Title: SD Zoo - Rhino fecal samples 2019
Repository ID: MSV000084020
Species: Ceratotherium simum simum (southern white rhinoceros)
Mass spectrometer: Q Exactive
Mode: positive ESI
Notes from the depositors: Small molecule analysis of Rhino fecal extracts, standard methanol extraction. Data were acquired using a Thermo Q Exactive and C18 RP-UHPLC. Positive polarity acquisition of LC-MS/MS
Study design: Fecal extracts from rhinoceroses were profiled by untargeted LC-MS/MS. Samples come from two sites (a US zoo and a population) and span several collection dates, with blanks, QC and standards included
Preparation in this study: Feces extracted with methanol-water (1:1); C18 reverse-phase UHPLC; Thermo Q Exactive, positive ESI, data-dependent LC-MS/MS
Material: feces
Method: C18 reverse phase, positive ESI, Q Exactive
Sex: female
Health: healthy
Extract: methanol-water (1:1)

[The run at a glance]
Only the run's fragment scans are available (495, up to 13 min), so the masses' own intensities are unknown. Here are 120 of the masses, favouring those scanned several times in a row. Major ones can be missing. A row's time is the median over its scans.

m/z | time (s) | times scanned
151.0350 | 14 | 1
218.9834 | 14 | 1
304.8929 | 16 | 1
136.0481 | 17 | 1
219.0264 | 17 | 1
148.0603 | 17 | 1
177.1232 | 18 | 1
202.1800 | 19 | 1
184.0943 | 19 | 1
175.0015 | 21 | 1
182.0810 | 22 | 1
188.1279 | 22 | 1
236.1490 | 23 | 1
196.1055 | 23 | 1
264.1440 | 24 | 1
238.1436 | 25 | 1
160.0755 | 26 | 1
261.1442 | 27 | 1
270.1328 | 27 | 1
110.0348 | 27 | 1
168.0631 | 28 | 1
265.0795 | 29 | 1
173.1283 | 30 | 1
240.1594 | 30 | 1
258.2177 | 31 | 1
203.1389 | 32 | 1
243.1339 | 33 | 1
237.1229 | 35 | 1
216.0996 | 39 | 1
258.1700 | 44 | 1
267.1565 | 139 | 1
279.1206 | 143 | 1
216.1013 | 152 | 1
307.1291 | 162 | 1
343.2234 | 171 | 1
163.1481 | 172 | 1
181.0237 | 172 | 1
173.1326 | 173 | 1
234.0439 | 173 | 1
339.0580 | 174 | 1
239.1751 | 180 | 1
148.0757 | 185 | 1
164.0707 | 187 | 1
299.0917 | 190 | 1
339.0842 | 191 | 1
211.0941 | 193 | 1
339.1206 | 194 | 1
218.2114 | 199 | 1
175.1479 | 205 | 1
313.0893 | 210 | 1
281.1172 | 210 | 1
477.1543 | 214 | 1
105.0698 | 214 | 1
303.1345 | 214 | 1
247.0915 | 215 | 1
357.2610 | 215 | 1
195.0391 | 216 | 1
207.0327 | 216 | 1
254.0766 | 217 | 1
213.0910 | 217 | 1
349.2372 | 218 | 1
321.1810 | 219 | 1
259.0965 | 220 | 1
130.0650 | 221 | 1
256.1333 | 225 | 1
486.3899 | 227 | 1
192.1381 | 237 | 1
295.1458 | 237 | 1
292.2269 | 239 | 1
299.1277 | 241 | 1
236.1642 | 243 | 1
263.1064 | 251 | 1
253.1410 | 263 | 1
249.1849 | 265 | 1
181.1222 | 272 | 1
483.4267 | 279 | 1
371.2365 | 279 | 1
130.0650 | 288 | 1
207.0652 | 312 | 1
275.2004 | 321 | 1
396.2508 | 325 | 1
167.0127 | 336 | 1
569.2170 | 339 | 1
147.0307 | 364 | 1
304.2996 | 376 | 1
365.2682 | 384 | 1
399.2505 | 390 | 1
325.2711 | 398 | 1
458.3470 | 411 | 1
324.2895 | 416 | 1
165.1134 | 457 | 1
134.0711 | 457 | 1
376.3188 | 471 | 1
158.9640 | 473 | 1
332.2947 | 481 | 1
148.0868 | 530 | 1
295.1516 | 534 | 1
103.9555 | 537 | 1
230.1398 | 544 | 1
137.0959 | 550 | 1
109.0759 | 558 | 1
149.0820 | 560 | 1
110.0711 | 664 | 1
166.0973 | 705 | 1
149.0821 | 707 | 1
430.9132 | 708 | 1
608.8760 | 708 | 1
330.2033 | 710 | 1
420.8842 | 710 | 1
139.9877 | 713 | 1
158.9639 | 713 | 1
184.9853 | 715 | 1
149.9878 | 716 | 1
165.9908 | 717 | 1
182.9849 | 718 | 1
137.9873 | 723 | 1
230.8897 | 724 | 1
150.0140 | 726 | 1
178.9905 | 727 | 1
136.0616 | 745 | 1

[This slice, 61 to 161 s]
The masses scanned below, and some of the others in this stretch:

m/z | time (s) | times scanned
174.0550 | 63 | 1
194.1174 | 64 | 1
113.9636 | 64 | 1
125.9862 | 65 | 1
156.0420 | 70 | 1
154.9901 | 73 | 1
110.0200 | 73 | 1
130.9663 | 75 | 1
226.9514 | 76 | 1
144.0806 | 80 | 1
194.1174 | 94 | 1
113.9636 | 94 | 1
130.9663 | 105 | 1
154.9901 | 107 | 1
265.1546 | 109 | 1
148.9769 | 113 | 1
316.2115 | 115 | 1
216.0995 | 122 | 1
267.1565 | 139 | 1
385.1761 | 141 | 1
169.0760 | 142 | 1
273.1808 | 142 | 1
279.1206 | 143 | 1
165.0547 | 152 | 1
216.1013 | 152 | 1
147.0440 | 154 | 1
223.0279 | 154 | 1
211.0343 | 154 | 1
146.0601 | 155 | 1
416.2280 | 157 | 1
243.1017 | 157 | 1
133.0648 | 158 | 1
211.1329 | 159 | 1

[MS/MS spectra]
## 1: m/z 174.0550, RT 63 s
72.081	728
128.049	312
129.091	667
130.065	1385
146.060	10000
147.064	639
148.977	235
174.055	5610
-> Ion C10H8NO2+, likely [M+H]+ of C10H7NO2; structure open. Estimated probability 0.96.
Possible structures for C10H7NO2 [M+H]+ (probability):
  2-quinolinecarboxylic acid, O=C(O)c1ccc2ccccc2n1 (0.42)
  none of these (0.58)
Annotated peaks:
  m/z 174.055 C10H8NO2+ precursor
  m/z 146.060 C9H8NO+ loss of CO
  m/z 130.065 C9H8N+ loss of CO2

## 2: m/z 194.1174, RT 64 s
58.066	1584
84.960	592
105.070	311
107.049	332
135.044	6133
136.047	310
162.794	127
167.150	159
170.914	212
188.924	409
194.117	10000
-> Tentatively (4-carboxyphenyl)methyl-trimethylazanium, C[N+](C)(C)Cc1ccc(C(=O)O)cc1 (C11H16NO2, [M]+). Estimated probability 0.56.
Possible structures for C11H16NO2 [M]+ (probability):
  (4-carboxyphenyl)methyl-trimethylazanium, C[N+](C)(C)Cc1ccc(C(=O)O)cc1 (0.56)
  (3-carboxyphenyl)methyl-trimethylazanium, C[N+](C)(C)Cc1cccc(C(=O)O)c1 (0.06)
  none of these (0.38)
Annotated peaks:
  m/z 194.117 C11H16NO2+ precursor
  m/z 135.044 C8H7O2+ loss of C3H9N
  m/z 107.049 C7H7O+ loss of C4H9NO
  m/z 105.070 C8H9+ loss of C3H7NO2
  m/z 58.066 C3H8N+

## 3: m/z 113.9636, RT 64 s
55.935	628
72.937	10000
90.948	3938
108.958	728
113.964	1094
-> Likely inorganic or metal-containing ion. Estimated probability 0.80.

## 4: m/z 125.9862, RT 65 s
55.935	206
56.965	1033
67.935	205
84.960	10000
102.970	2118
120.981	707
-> Likely calcium adduct ion: CaC3H4NO2+. Estimated probability 0.65.

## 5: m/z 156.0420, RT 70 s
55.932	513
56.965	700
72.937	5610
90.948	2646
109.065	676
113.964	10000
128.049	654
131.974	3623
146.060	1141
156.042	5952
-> The ion is C8H7NNaO+. Another ion of the same compound would help confirm this. Some main peaks are unassigned, so the spectrum may be mixed.

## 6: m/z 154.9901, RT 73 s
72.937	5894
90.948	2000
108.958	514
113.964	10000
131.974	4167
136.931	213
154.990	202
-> Likely inorganic or metal-containing ion. Estimated probability 0.80.

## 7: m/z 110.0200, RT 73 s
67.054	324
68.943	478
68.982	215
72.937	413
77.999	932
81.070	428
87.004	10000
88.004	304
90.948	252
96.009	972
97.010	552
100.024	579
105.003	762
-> Likely inorganic or metal-containing ion. Estimated probability 0.92.

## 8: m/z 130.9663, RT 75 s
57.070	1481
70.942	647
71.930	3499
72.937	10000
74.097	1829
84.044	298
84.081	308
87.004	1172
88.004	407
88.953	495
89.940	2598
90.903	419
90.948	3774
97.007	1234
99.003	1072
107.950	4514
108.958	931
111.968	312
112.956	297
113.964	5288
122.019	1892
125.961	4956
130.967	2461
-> Likely inorganic or metal-containing ion. Estimated probability 0.80.

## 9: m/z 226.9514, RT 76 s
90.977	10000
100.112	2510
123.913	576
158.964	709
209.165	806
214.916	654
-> Likely salt cluster ion. Estimated probability 0.80.

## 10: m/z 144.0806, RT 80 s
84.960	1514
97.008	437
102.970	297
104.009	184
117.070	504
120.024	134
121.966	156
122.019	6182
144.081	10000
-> Best ion formula, uncertain: C10H10N+. The call may need more than this one scan.

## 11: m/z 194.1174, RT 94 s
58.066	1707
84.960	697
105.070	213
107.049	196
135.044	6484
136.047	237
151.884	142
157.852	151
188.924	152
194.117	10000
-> Tentatively (4-carboxyphenyl)methyl-trimethylazanium, C[N+](C)(C)Cc1ccc(C(=O)O)cc1 (C11H16NO2, [M]+). Estimated probability 0.57.
Possible structures for C11H16NO2 [M]+ (probability):
  (4-carboxyphenyl)methyl-trimethylazanium, C[N+](C)(C)Cc1ccc(C(=O)O)cc1 (0.57)
  (3-carboxyphenyl)methyl-trimethylazanium, C[N+](C)(C)Cc1cccc(C(=O)O)c1 (0.06)
  none of these (0.37)
Annotated peaks:
  m/z 194.117 C11H16NO2+ precursor
  m/z 135.044 C8H7O2+ loss of C3H9N
  m/z 58.066 C3H8N+

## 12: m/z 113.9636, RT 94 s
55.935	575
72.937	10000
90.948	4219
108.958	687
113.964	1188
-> Likely inorganic or metal-containing ion. Estimated probability 0.80.

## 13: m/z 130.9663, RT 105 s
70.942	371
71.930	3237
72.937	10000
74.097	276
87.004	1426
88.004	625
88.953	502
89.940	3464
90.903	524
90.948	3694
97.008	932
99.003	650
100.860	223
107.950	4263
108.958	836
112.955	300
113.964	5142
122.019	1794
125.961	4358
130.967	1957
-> Likely inorganic or metal-containing ion. Estimated probability 0.80.

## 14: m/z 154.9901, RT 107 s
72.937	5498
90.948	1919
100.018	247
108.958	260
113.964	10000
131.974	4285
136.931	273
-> Likely inorganic or metal-containing ion. Estimated probability 0.80.

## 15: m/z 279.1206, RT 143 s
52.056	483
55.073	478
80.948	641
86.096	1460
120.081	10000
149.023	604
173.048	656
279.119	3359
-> Low-mass fragments fit 149.023 C8H5O3+, 120.081 C8H10N+, 86.096 C5H12N+. Often a marker: 120.081 (phenylalanine immonium); isomers are possible.

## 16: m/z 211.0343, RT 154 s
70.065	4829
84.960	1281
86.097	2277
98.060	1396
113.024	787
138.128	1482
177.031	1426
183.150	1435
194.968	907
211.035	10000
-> Low-mass fragments fit 113.024 C5H5O3+.

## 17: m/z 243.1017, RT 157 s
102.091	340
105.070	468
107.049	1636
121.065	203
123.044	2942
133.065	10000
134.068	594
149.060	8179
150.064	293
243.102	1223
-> C15H14O3, [M+H]+: Equol or an isomer (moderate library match). Oc1ccc(C2COc3cc(O)ccc3C2)cc1. Belongs to Phenylpropanoids and polyketides / Isoflavonoids.
Annotated peaks:
  m/z 243.102 C15H15O3+ precursor
  m/z 149.060 C9H9O2+ loss of C6H6O
  m/z 133.065 C9H9O+
  m/z 123.044 C7H7O2+
  m/z 121.065 C8H9O+
  m/z 107.049 C7H7O+
  m/z 105.070 C8H9+

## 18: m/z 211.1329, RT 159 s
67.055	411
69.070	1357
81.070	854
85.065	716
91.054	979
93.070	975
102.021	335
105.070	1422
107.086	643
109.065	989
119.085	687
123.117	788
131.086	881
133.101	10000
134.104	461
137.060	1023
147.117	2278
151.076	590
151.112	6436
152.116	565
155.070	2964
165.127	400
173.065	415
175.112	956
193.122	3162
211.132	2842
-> [M+H]+ of Jasmonic acid (C12H18O3); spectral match. CCC=CCC1C(=O)CCC1CC(=O)O. Compound class: Lipids and lipid-like molecules / Fatty Acyls.
Annotated peaks:
  m/z 211.132 C12H19O3+ precursor
  m/z 193.122 C12H17O2+ loss of H2O
  m/z 175.112 C12H15O+ loss of 2 H2O
  m/z 165.127 C11H17O+ loss of CH2O2
  m/z 155.070 C8H11O3+ (piece *CC1C(=O)CCC1CC(=O)O)
  m/z 151.112 C10H15O+ (piece *C1CCC(=O)C1CC=CCC)
  m/z 151.076 C9H11O2+ loss of C3H8O
  m/z 147.117 C11H15+ loss of CH2O2 + H2O
  m/z 137.060 C8H9O2+ loss of C4H10O
  m/z 133.101 C10H13+ loss of C2H6O3
  m/z 131.086 C10H11+
  m/z 123.117 C9H15+ loss of C3H4O3
  m/z 119.085 C9H11+ loss of C3H8O3
  m/z 109.065 C7H9O+
  m/z 107.086 C8H11+
  m/z 105.070 C8H9+
  m/z 93.070 C7H9+
  m/z 91.054 C7H7+
  m/z 85.065 C5H9O+
  m/z 81.070 C6H9+
  m/z 69.070 C5H9+ (piece *CC=CCC)

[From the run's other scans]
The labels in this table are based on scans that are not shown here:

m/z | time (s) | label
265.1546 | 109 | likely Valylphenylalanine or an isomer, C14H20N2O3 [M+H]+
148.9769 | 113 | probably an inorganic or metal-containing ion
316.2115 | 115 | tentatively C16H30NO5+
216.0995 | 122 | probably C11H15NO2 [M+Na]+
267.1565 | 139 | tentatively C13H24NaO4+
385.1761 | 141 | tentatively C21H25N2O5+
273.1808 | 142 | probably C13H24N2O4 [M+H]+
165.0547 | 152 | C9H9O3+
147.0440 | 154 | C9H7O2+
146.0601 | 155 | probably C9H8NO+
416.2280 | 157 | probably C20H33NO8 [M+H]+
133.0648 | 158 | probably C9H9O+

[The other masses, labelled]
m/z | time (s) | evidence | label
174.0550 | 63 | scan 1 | probably C10H7NO2 [M+H]+
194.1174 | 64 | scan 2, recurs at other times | tentatively (4-carboxyphenyl)methyl-trimethylazanium, C11H16NO2 [M]+, usually a lab contaminant (perhaps background, or a peak's tail)
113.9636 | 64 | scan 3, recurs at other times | probably an inorganic or metal-containing ion (perhaps background, or a peak's tail)
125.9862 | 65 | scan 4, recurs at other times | probably a calcium adduct ion (perhaps background, or a peak's tail)
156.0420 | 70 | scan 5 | probably C8H7NNaO+ (the spectrum may be mixed)
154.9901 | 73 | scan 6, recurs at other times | probably an inorganic or metal-containing ion (perhaps background, or a peak's tail)
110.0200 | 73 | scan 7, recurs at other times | probably an inorganic or metal-containing ion (perhaps background, or a peak's tail)
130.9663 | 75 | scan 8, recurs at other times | probably an inorganic or metal-containing ion (perhaps background, or a peak's tail)
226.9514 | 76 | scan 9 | probably a salt cluster ion
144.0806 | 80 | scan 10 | tentatively C10H10N+
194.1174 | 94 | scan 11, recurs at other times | tentatively (4-carboxyphenyl)methyl-trimethylazanium, C11H16NO2 [M]+, usually a lab contaminant (perhaps background, or a peak's tail)
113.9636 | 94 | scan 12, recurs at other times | probably an inorganic or metal-containing ion (perhaps background, or a peak's tail)
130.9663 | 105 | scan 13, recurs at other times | probably an inorganic or metal-containing ion (perhaps background, or a peak's tail)
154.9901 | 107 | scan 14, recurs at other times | probably an inorganic or metal-containing ion (perhaps background, or a peak's tail)
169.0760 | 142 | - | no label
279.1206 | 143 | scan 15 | no label
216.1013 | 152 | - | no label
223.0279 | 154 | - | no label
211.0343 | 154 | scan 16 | no label
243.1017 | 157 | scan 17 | tentatively Equol or an isomer, C15H14O3 [M+H]+
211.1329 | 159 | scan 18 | putatively Jasmonic acid, C12H18O3 [M+H]+